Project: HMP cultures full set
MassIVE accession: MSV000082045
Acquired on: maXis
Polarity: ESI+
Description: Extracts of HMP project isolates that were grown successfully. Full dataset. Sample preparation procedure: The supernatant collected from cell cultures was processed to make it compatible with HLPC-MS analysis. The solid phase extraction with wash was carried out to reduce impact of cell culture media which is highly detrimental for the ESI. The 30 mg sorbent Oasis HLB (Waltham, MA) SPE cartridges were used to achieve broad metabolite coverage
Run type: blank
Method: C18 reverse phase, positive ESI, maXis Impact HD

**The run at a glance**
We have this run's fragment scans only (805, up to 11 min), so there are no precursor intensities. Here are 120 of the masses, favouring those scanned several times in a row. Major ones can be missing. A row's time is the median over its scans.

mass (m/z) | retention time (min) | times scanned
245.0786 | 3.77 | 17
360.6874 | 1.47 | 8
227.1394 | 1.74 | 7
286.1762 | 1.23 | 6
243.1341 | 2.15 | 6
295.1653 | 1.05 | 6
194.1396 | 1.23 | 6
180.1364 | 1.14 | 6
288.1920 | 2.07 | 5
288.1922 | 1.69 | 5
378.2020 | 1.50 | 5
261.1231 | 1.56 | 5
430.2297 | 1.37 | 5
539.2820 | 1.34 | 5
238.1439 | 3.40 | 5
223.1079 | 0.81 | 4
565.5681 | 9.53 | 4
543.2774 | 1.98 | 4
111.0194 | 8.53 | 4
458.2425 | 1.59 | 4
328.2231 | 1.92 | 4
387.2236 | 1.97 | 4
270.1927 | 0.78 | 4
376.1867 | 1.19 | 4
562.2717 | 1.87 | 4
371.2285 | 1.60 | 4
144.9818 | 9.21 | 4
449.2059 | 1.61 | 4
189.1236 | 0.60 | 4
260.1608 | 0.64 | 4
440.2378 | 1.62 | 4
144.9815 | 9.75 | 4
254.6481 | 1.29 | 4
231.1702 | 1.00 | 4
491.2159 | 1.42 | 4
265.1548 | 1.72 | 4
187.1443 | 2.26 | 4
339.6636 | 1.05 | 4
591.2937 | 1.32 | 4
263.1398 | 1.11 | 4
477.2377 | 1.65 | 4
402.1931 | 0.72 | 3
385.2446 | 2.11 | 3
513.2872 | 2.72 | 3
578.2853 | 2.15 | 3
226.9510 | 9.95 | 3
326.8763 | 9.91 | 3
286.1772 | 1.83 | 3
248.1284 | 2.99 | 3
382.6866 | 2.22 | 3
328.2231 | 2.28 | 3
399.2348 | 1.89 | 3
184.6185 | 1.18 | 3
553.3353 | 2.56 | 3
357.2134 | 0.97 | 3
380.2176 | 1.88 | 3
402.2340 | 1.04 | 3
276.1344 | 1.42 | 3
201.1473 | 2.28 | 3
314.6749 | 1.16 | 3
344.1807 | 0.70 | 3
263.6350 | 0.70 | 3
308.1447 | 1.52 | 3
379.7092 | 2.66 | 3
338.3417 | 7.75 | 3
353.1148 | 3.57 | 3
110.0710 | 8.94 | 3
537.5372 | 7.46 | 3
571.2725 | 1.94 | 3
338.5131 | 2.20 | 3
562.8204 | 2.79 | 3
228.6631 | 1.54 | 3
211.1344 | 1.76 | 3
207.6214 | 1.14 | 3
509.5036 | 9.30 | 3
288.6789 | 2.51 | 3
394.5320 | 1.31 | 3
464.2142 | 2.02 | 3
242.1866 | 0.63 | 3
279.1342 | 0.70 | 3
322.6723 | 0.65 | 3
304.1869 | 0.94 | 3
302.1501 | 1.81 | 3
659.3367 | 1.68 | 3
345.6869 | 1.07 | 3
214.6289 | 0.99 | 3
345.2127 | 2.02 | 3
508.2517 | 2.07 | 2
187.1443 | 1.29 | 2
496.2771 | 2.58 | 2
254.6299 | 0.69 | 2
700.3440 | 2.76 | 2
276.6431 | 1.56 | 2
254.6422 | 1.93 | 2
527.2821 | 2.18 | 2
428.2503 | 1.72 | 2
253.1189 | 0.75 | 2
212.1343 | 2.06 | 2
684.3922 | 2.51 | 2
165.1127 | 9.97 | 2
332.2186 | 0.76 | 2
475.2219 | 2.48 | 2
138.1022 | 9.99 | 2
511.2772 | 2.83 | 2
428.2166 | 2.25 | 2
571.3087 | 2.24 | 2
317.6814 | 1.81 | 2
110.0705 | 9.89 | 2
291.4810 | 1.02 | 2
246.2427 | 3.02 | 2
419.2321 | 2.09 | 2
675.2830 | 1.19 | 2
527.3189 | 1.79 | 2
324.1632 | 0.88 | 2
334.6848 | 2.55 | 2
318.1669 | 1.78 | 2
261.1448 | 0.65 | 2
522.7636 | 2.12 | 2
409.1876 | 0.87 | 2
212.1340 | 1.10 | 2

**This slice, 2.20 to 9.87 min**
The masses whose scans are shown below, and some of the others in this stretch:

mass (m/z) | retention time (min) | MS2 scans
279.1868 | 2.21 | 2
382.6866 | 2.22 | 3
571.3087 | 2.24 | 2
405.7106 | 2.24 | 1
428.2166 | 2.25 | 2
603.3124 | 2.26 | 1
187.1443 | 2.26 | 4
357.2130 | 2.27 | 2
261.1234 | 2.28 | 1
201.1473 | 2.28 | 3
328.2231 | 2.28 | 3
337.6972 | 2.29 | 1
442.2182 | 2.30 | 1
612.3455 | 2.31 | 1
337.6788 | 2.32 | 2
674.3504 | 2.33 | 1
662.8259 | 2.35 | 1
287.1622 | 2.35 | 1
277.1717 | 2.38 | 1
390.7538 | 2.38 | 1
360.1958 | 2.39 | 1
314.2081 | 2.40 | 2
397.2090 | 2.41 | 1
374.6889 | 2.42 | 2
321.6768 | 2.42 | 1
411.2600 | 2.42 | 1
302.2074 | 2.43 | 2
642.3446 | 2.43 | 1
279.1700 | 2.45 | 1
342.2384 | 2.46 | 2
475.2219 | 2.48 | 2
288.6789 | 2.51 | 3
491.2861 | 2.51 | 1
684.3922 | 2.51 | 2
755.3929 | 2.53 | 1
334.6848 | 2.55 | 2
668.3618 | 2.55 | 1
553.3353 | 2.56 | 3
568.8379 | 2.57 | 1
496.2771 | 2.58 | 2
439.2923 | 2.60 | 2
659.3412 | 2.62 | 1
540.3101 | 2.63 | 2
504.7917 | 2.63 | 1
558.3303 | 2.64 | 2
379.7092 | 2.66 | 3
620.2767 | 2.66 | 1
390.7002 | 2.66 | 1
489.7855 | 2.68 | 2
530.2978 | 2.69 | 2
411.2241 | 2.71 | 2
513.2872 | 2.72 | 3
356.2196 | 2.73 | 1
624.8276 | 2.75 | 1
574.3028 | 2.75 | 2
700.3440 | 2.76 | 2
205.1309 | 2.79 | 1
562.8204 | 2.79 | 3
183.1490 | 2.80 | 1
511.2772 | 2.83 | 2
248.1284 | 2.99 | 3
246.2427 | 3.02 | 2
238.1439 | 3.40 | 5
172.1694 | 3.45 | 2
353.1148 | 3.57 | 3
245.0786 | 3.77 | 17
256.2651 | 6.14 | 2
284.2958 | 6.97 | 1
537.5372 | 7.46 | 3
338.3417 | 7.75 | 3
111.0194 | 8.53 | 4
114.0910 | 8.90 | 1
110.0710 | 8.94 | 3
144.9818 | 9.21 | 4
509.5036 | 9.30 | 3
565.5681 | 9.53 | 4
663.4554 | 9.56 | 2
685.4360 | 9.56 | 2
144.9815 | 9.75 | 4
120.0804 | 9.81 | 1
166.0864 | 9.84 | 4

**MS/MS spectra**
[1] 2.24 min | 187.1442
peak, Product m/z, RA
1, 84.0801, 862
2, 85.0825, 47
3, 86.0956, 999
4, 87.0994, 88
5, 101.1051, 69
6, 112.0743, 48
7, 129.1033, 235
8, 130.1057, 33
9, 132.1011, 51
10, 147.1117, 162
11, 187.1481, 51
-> Likely formula C9H18N2O2 ([M+H]+, ion C9H19N2O2+). A better scan would help confirm this. (p = 0.71).
Peak assignments: 147.1117 = C6H15N2O2+ (C3H4 lost) | 132.1011 = C6H14NO2+ (C3H5N lost) | 86.0956 = C5H12N+ (C4H7NO2 lost) | 84.0801 = C5H10N+ (C4H9NO2 lost)

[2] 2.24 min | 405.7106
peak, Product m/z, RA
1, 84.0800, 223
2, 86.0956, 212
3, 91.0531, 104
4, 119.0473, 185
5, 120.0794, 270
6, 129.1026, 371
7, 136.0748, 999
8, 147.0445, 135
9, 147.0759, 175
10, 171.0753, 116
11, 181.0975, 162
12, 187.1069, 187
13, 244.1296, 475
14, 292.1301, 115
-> Small ions: 171.0753 C7H11N2O3+, 147.0759 C5H11N2O3+, 86.0956 C5H12N+, 84.0800 C5H10N+. Possible markers: 86.0956 (leucine or isoleucine immonium), 84.0800 (lysine or pipecolate immonium).

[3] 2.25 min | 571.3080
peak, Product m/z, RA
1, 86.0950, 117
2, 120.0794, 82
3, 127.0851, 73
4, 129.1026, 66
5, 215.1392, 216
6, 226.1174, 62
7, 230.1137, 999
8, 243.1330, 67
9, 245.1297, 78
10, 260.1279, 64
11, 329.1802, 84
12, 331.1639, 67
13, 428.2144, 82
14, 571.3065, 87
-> Tentatively CCC(C)C(NC(=O)C(N)CCC(=O)O)C(=O)NC(C(=O)N1CCCC1C(=O)NC(CC(N)=O)C(=O)O)C(C)C or a related isomer (C25H42N6O9, [M+H]+). (p = 0.51).
Peak assignments: 331.1639 = C18H23N2O4+ | 260.1279 = C15H18NO3+ | 243.1330 = C11H19N2O4+ | 230.1137 = C9H16N3O4+ | 226.1174 = C10H16N3O3+ | 215.1392 = C10H19N2O3+
Chance of each structure for C25H42N6O9 [M+H]+: CCC(C)C(NC(=O)C(N)CCC(=O)O)C(=O)NC(C(=O)N1CCCC1C(=O)NC(CC(N)=O)C(=O)O)C(C)C (0.13) | not listed (0.87)

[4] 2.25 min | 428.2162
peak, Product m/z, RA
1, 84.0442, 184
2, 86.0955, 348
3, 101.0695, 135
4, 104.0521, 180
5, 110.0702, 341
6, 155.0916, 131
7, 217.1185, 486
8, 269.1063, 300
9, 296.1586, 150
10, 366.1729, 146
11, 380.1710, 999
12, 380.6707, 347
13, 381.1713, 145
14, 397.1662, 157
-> Small ions: 155.0916 C6H11N4O+, 110.0702 C5H8N3+, 86.0955 C5H12N+, 84.0442 C4H6NO+. Possible markers: 110.0702 (histidine immonium), 86.0955 (leucine or isoleucine immonium), 84.0442 (glutamate or glutamine fragment).

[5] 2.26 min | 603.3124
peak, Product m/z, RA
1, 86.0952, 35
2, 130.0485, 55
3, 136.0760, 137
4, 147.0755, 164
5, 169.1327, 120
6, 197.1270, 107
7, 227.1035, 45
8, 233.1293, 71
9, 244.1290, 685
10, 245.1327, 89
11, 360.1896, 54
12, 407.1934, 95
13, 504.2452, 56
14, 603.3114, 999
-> Likely CC(C)C(N)C(=O)N1CCCC1C(=O)NC(Cc1ccc(O)cc1)C(=O)N1CCCC1C(=O)NC(CCC(N)=O)C(=O)O or a close isomer (C29H42N6O8, [M+H]+). (p = 0.78). Class: Polypeptides.
Peak assignments: 603.3114 = precursor | 360.1896 = C19H26N3O4+ | 244.1290 = C10H18N3O4+ | 227.1035 = C11H11N6+ | 197.1270 = C10H17N2O2+ | 169.1327 = C9H17N2O+ | 147.0755 = C5H11N2O3+ | 136.0760 = C8H10NO+ | 86.0952 = C5H12N+

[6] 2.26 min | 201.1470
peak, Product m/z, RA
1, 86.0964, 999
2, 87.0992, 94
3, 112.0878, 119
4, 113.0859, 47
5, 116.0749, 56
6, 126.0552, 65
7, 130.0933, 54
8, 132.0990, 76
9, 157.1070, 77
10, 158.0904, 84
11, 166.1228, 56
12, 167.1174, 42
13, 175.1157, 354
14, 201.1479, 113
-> Not annotated.

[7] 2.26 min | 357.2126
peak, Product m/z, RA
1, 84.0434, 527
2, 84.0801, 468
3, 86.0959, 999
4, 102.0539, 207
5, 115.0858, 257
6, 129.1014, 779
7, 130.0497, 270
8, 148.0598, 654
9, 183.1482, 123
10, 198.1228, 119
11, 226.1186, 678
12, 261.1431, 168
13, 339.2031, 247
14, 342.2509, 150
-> Likely formula C16H28N4O5 ([M+H]+, ion C16H29N4O5+). (p = 0.87).
Peak assignments: 339.2031 = C16H27N4O4+ (H2O lost) | 261.1431 = C11H21N2O5+ (C5H8N2 lost) | 226.1186 = C10H16N3O3+ (C6H13NO2 lost) | 198.1228 = C9H16N3O2+ (C7H13NO3 lost) | 183.1482 = C10H19N2O+ (C6H10N2O4 lost) | 148.0598 = C5H10NO4+ | 130.0497 = C5H8NO3+ | 115.0858 = C5H11N2O+ | 102.0539 = C4H8NO2+ | 86.0959 = C5H12N+ | 84.0801 = C5H10N+ | 84.0434 = C4H6NO+

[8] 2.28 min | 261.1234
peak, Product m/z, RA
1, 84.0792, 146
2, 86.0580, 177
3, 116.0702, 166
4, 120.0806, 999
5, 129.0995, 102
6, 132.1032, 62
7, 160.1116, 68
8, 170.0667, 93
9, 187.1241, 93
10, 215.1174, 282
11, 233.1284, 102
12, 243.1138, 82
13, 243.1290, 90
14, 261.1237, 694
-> Likely formula C14H16N2O3 ([M+H]+, ion C14H17N2O3+). A better scan would help confirm this. (p = 0.75).
Peak assignments: 261.1237 = precursor | 233.1284 = C13H17N2O2+ (CO lost) | 215.1174 = C13H15N2O+ (CH2O2 lost) | 160.1116 = C11H14N+ (C3H3NO3 lost) | 120.0806 = C8H10N+ (C6H7NO3 lost) | 116.0702 = C5H10NO2+ (C9H7NO lost)

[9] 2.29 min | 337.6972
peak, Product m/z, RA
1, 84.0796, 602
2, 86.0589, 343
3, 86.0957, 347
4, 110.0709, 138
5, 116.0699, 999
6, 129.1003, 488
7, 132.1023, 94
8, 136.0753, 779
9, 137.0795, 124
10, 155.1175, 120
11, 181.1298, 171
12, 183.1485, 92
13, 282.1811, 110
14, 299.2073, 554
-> Small ions: 136.0753 C8H10NO+, 132.1023 C6H14NO2+, 116.0699 C5H10NO2+, 110.0709 C5H8N3+, 86.0957 C5H12N+. Possible markers: 136.0753 (tyrosine immonium), 86.0957 (leucine or isoleucine immonium).

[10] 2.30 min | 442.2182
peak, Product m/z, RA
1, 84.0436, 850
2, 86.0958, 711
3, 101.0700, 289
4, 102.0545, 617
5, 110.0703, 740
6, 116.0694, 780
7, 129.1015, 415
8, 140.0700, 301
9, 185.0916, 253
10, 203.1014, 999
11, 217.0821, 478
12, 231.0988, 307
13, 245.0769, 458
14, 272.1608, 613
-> Small ions: 110.0703 C5H8N3+, 102.0545 C4H8NO2+, 101.0700 C4H9N2O+, 86.0958 C5H12N+, 84.0436 C4H6NO+. Possible markers: 110.0703 (histidine immonium), 86.0958 (leucine or isoleucine immonium), 84.0436 (glutamate or glutamine fragment).

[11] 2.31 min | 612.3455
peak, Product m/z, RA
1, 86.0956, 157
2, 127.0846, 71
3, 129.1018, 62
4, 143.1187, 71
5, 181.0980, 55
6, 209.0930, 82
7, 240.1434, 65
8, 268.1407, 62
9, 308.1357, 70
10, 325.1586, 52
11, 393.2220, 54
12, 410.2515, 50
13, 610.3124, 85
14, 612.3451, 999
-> Likely formula C26H45N9O8 ([M+H]+, ion C26H46N9O8+). A better scan would help confirm this. (p = 0.89).
Peak assignments: 612.3451 = precursor | 240.1434 = C9H22NO6+ | 86.0956 = C5H12N+

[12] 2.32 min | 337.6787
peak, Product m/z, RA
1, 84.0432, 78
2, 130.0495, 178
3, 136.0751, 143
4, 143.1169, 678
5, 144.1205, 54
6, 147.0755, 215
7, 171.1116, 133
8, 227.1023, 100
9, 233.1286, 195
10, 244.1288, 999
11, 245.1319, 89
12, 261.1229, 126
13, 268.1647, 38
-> Small ions: 130.0495 C5H8NO3+.

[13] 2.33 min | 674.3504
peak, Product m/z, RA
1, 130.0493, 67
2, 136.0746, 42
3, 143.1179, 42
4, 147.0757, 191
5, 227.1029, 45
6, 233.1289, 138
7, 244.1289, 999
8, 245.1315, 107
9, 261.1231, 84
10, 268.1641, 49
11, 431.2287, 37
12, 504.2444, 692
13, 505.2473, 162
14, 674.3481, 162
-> Tentatively CC(N)C(=O)NC(C(=O)N1CCCC1C(=O)NC(Cc1ccc(O)cc1)C(=O)N1CCCC1C(=O)NC(CCC(N)=O)C(=O)O)C(C)C or a related isomer (C32H47N7O9, [M+H]+). (p = 0.51).
Peak assignments: 504.2444 = C24H34N5O7+ (C8H14N2O2 lost) | 268.1641 = C13H22N3O3+ | 261.1231 = C14H17N2O3+ | 233.1289 = C13H17N2O2+ | 147.0757 = C5H11N2O3+ | 143.1179 = C7H15N2O+ | 136.0746 = C8H10NO+ | 130.0493 = C5H8NO3+

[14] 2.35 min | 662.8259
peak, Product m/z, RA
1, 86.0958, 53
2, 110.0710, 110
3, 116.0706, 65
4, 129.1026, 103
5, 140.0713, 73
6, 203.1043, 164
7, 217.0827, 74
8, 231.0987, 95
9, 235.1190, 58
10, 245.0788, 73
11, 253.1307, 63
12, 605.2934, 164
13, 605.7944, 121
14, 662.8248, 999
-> Small ions: 116.0706 C5H10NO2+, 110.0710 C5H8N3+, 86.0958 C5H12N+. Possible markers: 110.0710 (histidine immonium), 86.0958 (leucine or isoleucine immonium).

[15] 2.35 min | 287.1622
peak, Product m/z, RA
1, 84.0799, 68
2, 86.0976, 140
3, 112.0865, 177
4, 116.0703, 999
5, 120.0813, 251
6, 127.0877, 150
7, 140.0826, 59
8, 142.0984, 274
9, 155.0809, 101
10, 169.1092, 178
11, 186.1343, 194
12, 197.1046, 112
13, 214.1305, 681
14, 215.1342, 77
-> Small ions: 112.0865 C5H10N3+, 84.0799 C5H10N+.

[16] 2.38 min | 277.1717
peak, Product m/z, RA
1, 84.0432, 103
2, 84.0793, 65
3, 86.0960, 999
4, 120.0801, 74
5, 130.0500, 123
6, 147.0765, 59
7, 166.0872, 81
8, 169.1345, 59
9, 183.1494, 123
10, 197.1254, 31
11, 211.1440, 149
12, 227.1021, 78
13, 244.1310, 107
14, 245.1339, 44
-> Small ions: 120.0801 C8H10N+, 86.0960 C5H12N+. Possible markers: 86.0960 (leucine or isoleucine immonium).

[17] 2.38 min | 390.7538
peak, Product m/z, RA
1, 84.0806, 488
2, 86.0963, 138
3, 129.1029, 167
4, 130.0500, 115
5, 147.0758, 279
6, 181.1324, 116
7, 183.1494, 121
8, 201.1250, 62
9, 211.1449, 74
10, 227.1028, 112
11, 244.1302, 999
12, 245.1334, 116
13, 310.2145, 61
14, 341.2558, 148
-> Small ions: 147.0758 C5H11N2O3+, 130.0500 C5H8NO3+, 86.0963 C5H12N+, 84.0806 C5H10N+. Possible markers: 84.0806 (lysine or pipecolate immonium).

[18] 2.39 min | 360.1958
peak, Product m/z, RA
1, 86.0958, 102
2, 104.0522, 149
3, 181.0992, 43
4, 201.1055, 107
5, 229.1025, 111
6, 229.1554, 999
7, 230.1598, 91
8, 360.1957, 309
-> Best ion formula, uncertain: C16H30N3O4S+. A better scan would help confirm this.

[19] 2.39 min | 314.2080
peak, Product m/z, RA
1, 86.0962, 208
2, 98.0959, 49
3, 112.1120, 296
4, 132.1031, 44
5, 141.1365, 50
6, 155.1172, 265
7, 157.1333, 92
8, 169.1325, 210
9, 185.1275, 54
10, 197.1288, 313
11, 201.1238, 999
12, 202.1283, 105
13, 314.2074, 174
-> Composition C15H28N3O4+; not identified further. (p = 0.97). Class: Carboxylic acids and derivatives. A better scan would help confirm this.
Peak assignments: 314.2074 = precursor | 197.1288 = C10H17N2O2+ (C5H11NO2 lost) | 185.1275 = C9H17N2O2+ (C6H11NO2 lost) | 169.1325 = C9H17N2O+ (C6H11NO3 lost) | 157.1333 = C8H17N2O+ (C7H11NO3 lost) | 155.1172 = C8H15N2O+ (C7H13NO3 lost) | 112.1120 = C7H14N+ | 98.0959 = C6H12N+ | 86.0962 = C5H12N+

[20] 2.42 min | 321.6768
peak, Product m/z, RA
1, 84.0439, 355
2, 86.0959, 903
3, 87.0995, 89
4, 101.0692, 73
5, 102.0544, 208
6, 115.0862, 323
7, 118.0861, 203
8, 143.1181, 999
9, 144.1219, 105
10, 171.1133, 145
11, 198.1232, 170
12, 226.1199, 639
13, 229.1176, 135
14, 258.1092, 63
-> Small ions: 118.0861 C5H12NO2+, 115.0862 C5H11N2O+, 102.0544 C4H8NO2+, 86.0959 C5H12N+, 84.0439 C4H6NO+. Possible markers: 86.0959 (leucine or isoleucine immonium), 84.0439 (glutamate or glutamine fragment).

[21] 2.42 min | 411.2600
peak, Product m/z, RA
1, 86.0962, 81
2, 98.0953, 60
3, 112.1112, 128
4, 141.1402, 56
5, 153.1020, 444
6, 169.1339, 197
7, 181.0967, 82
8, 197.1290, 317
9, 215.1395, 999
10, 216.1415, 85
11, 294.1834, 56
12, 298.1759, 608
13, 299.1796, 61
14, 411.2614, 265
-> Likely formula C20H34N4O5 ([M+H]+, ion C20H35N4O5+). A better scan would help confirm this. (p = 0.88).
Peak assignments: 411.2614 = precursor | 298.1759 = C14H24N3O4+ (C6H11NO lost) | 181.0967 = C9H13N2O2+ | 169.1339 = C9H17N2O+ | 153.1020 = C8H13N2O+ | 112.1112 = C7H14N+ | 98.0953 = C6H12N+ | 86.0962 = C5H12N+

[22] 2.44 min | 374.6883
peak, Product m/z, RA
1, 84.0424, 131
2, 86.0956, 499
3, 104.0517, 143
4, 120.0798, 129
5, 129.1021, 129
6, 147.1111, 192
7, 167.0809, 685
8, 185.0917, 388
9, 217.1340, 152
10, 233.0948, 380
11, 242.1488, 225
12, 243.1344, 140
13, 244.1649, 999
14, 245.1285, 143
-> Small ions: 120.0798 C8H10N+, 86.0956 C5H12N+. Possible markers: 86.0956 (leucine or isoleucine immonium).

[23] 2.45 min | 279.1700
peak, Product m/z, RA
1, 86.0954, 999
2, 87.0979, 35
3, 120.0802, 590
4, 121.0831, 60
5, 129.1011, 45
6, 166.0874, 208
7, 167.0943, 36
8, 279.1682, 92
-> Tentatively Phenylalanylisoleucine, CCC(C)C(NC(=O)C(N)Cc1ccccc1)C(=O)O or a related isomer (C15H22N2O3, [M+H]+). (p = 0.54). Class: Carboxylic acids and derivatives. A better scan would help confirm this.
Peak assignments: 279.1682 = precursor | 120.0802 = C8H10N+ (C7H13NO3 lost) | 86.0954 = C5H12N+ (C10H11NO3 lost)

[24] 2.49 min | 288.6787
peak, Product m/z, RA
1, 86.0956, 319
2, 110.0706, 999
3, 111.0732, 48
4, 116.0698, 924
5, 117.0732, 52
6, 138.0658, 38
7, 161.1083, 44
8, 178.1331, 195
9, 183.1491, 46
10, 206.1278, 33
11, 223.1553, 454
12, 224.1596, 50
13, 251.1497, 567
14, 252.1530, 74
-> Small ions: 86.0956 C5H12N+. Possible markers: 86.0956 (leucine or isoleucine immonium).

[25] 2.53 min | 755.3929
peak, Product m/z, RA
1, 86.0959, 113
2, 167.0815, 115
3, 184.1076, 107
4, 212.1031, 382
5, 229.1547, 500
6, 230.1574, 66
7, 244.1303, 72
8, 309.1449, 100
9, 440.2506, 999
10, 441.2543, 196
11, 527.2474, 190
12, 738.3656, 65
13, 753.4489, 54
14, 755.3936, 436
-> Likely formula C33H54N8O12 ([M+H]+, ion C33H55N8O12+). (p = 0.96).
Peak assignments: 755.3936 = precursor | 738.3656 = C33H52N7O12+ (NH3 lost) | 527.2474 = C26H39O11+ | 244.1303 = C11H14N7+ | 229.1547 = C11H21N2O3+ | 212.1031 = C9H14N3O3+ | 184.1076 = C8H14N3O2+ | 167.0815 = C8H11N2O2+ | 86.0959 = C5H12N+

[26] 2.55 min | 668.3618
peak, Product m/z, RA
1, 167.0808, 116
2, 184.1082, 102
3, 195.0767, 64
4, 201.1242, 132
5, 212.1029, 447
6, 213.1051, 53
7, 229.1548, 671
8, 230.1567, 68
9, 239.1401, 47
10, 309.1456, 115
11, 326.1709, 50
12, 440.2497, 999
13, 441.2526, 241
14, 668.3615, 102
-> Likely formula C30H49N7O10 ([M+H]+, ion C30H50N7O10+). (p = 0.98). Class: Peptidomimetics.
Peak assignments: 668.3615 = precursor | 309.1456 = C16H17N6O+ | 229.1548 = C11H21N2O3+ | 212.1029 = C9H14N3O3+ | 195.0767 = C9H11N2O3+ | 184.1082 = C8H14N3O2+ | 167.0808 = C8H11N2O2+

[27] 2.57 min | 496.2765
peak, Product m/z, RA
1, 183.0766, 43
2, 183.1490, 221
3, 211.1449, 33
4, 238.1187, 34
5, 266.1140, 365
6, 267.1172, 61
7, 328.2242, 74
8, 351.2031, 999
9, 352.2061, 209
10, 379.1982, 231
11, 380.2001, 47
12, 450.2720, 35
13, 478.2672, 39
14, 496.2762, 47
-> Likely formula C23H37N5O7 ([M+H]+, ion C23H38N5O7+). (p = 0.97). Class: Polypeptides.
Peak assignments: 496.2762 = precursor | 183.1490 = C10H19N2O+ | 183.0766 = C8H11N2O3+
Chance of each structure for C23H37N5O7 [M+H]+: CCC(C)C(NC(=O)C1CCCN1C(=O)CNC(=O)C1CCC(=O)N1)C(=O)NC(C(=O)O)C(C)C (in silico) (0.15) | CC(C)CC(NC(=O)C1CCCN1C(=O)CNC(=O)C1CCC(=O)N1)C(=O)NC(C(=O)O)C(C)C (in silico) (0.04) | not listed (0.81)

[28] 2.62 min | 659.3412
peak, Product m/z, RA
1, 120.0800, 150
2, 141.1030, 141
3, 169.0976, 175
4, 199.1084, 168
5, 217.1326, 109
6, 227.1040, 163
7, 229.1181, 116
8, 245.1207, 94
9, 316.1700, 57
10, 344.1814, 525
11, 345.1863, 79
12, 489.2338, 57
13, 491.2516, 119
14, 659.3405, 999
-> Likely formula C32H46N6O9 ([M+H]+, ion C32H47N6O9+). (p = 0.96). Class: Carboxylic acids and derivatives.
Peak assignments: 659.3405 = precursor | 491.2516 = C29H35N2O5+ (C3H12N4O4 lost) | 489.2338 = C24H33N4O7+ (C8H14N2O2 lost) | 344.1814 = C15H26N3O6+ | 227.1040 = C11H11N6+ | 217.1326 = C13H17N2O+ | 169.0976 = C8H13N2O2+ | 120.0800 = C8H10N+
Chance of each structure for C32H46N6O9 [M+H]+: CC(N)C(=O)N1CCCC1C(=O)NC(Cc1ccccc1)C(=O)N1CCCC1C(=O)NC(CCC(=O)O)C(=O)NC(C(=O)O)C(C)C (in silico) (0.22) | not listed (0.78)

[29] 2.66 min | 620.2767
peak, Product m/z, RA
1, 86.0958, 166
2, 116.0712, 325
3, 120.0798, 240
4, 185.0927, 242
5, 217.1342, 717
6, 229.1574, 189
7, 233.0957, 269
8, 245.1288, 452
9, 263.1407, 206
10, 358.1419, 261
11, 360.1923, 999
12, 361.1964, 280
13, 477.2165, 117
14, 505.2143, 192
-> Likely formula C29H41N5O8S ([M+H]+, ion C29H42N5O8S+). (p = 0.94). Class: Polypeptides.
Peak assignments: 477.2165 = C23H33N4O5S+ (C6H9NO3 lost) | 358.1419 = C15H24N3O5S+ | 245.1288 = C14H17N2O2+ | 229.1574 = C16H21O+ | 120.0798 = C8H10N+ | 116.0712 = C5H10NO2+ | 86.0958 = C5H12N+
Chance of each structure for C29H41N5O8S [M+H]+: CSCCC(NC(=O)C(N)CCC(=O)O)C(=O)N1CCCC1C(=O)NC(Cc1ccccc1)C(=O)N1CCCC1C(=O)O (in silico) (0.23) | not listed (0.77)

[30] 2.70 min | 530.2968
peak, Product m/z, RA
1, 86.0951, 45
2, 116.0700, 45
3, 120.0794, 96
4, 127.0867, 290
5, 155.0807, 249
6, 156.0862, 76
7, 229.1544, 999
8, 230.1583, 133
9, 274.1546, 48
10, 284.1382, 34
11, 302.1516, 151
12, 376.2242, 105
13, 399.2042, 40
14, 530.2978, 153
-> Likely formula C27H39N5O6 ([M+H]+, ion C27H40N5O6+). (p = 0.96). Class: Polypeptides.
Peak assignments: 530.2978 = precursor | 302.1516 = C18H22O4+• | 274.1546 = C15H20N3O2+ | 229.1544 = C11H21N2O3+ | 155.0807 = C7H11N2O2+ | 127.0867 = C6H11N2O+ | 116.0700 = C5H10NO2+
Chance of each structure for C27H39N5O6 [M+H]+: CCC(C)C(NC(=O)C1CCCN1C(=O)C(Cc1ccccc1)NC(=O)C1CCCN1C(=O)CN)C(=O)O (0.49) | CC(C)CC(NC(=O)C1CCCN1C(=O)C(Cc1ccccc1)NC(=O)C1CCCN1C(=O)CN)C(=O)O (0.21) | not listed (0.30)

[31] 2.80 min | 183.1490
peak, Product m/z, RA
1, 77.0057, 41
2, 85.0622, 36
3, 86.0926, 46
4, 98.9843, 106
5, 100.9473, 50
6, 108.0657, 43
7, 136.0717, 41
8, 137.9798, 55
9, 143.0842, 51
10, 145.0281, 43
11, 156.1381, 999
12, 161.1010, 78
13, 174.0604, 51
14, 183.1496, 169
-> Composition C10H19N2O+; not identified further. May be an in-source fragment. (p = 0.96).
Peak assignments: 183.1496 = precursor | 156.1381 = C9H18NO+ (HCN lost)

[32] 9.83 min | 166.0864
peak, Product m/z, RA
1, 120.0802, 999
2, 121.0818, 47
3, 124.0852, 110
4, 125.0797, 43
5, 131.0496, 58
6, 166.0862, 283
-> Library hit: Phenylalanine; C9H11NO2; [M+H]+; NC(Cc1ccccc1)C(=O)O. (Carboxylic acids and derivatives).
Peak assignments: 166.0862 = precursor | 131.0496 = C9H7O+ (H2O + NH3 lost) | 120.0802 = C8H10N+ (CH2O2 lost)

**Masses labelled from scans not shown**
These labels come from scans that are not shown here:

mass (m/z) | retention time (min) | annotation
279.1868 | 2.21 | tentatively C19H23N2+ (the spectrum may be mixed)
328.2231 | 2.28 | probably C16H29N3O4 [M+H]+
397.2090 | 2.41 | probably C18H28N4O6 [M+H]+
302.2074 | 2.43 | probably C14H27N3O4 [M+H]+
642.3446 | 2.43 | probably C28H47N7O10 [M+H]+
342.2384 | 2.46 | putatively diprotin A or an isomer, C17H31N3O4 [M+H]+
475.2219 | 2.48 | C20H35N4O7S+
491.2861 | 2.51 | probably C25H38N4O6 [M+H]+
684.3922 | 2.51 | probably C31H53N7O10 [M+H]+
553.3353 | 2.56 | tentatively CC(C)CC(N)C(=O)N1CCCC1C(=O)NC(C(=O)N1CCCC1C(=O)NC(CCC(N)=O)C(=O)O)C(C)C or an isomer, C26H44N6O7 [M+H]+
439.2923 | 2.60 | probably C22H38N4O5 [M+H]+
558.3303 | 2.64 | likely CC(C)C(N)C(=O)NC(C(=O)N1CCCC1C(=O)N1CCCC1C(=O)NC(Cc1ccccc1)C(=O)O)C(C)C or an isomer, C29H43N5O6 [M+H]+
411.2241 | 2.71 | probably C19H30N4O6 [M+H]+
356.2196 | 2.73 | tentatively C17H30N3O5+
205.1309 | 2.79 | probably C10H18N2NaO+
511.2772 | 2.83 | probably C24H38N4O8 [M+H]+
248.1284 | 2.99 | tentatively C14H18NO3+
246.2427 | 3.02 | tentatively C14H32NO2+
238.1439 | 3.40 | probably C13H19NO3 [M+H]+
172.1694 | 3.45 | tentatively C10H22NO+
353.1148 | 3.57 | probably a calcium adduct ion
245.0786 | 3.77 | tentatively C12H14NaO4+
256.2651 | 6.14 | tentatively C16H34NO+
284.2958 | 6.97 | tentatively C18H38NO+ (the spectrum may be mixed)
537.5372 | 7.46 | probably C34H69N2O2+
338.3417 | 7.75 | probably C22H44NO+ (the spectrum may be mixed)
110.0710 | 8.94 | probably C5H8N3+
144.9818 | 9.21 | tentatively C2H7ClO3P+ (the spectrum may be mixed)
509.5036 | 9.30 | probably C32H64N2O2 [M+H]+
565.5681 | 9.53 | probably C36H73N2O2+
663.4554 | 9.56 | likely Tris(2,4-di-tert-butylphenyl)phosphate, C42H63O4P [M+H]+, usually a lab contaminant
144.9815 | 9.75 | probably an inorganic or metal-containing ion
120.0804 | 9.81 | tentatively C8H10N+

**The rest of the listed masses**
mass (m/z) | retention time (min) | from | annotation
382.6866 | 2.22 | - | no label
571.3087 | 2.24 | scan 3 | tentatively CCC(C)C(NC(=O)C(N)CCC(=O)O)C(=O)NC(C(=O)N1CCCC1C(=O)NC(CC(N)=O)C(=O)O)C(C)C or an isomer, C25H42N6O9 [M+H]+
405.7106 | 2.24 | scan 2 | no label
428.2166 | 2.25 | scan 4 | no label
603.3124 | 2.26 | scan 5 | likely CC(C)C(N)C(=O)N1CCCC1C(=O)NC(Cc1ccc(O)cc1)C(=O)N1CCCC1C(=O)NC(CCC(N)=O)C(=O)O or an isomer, C29H42N6O8 [M+H]+
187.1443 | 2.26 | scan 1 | probably C9H18N2O2 [M+H]+
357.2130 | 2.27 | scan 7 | probably C16H28N4O5 [M+H]+
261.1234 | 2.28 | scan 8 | probably C14H16N2O3 [M+H]+
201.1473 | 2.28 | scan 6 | no label
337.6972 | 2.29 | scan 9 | no label
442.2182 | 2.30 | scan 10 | no label
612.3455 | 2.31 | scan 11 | probably C26H45N9O8 [M+H]+
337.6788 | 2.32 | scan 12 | no label
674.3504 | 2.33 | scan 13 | tentatively CC(N)C(=O)NC(C(=O)N1CCCC1C(=O)NC(Cc1ccc(O)cc1)C(=O)N1CCCC1C(=O)NC(CCC(N)=O)C(=O)O)C(C)C or an isomer, C32H47N7O9 [M+H]+
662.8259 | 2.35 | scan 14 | no label
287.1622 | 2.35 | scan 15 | no label
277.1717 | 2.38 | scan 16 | no label
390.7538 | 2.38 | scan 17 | no label
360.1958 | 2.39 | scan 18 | tentatively C16H30N3O4S+
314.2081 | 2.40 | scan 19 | probably C15H28N3O4+
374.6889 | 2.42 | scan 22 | no label
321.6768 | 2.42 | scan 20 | no label
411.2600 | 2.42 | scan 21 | probably C20H34N4O5 [M+H]+
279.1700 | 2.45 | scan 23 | tentatively Phenylalanylisoleucine or an isomer, C15H22N2O3 [M+H]+
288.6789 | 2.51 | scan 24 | no label
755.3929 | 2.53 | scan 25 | probably C33H54N8O12 [M+H]+
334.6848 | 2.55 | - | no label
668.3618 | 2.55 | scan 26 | probably C30H49N7O10 [M+H]+
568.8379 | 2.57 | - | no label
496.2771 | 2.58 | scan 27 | probably C23H37N5O7 [M+H]+
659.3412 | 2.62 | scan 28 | probably C32H46N6O9 [M+H]+
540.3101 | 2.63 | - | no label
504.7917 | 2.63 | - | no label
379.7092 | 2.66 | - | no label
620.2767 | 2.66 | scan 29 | probably C29H41N5O8S [M+H]+
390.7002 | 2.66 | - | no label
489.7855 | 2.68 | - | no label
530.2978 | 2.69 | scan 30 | probably C27H39N5O6 [M+H]+
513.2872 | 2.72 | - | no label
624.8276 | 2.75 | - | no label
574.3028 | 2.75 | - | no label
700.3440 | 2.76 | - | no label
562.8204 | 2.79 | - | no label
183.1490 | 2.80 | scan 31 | C10H19N2O+
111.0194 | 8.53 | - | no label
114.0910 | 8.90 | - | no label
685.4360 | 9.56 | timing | probably [M+Na]+ of the molecule that gives 663.4554 (likely Tris(2,4-di-tert-butylphenyl)phosphate), usually a lab contaminant
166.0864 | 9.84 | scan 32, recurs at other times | putatively Phenylalanine, C9H11NO2 [M+H]+ (perhaps background, or a peak's tail)

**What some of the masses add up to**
- At 9.56 min, 2 masses probably come from one molecule, likely Tris(2,4-di-tert-butylphenyl)phosphate (C42H63O4P), usually a lab contaminant: 663.4554 [M+H]+ and 685.4360 [M+Na]+.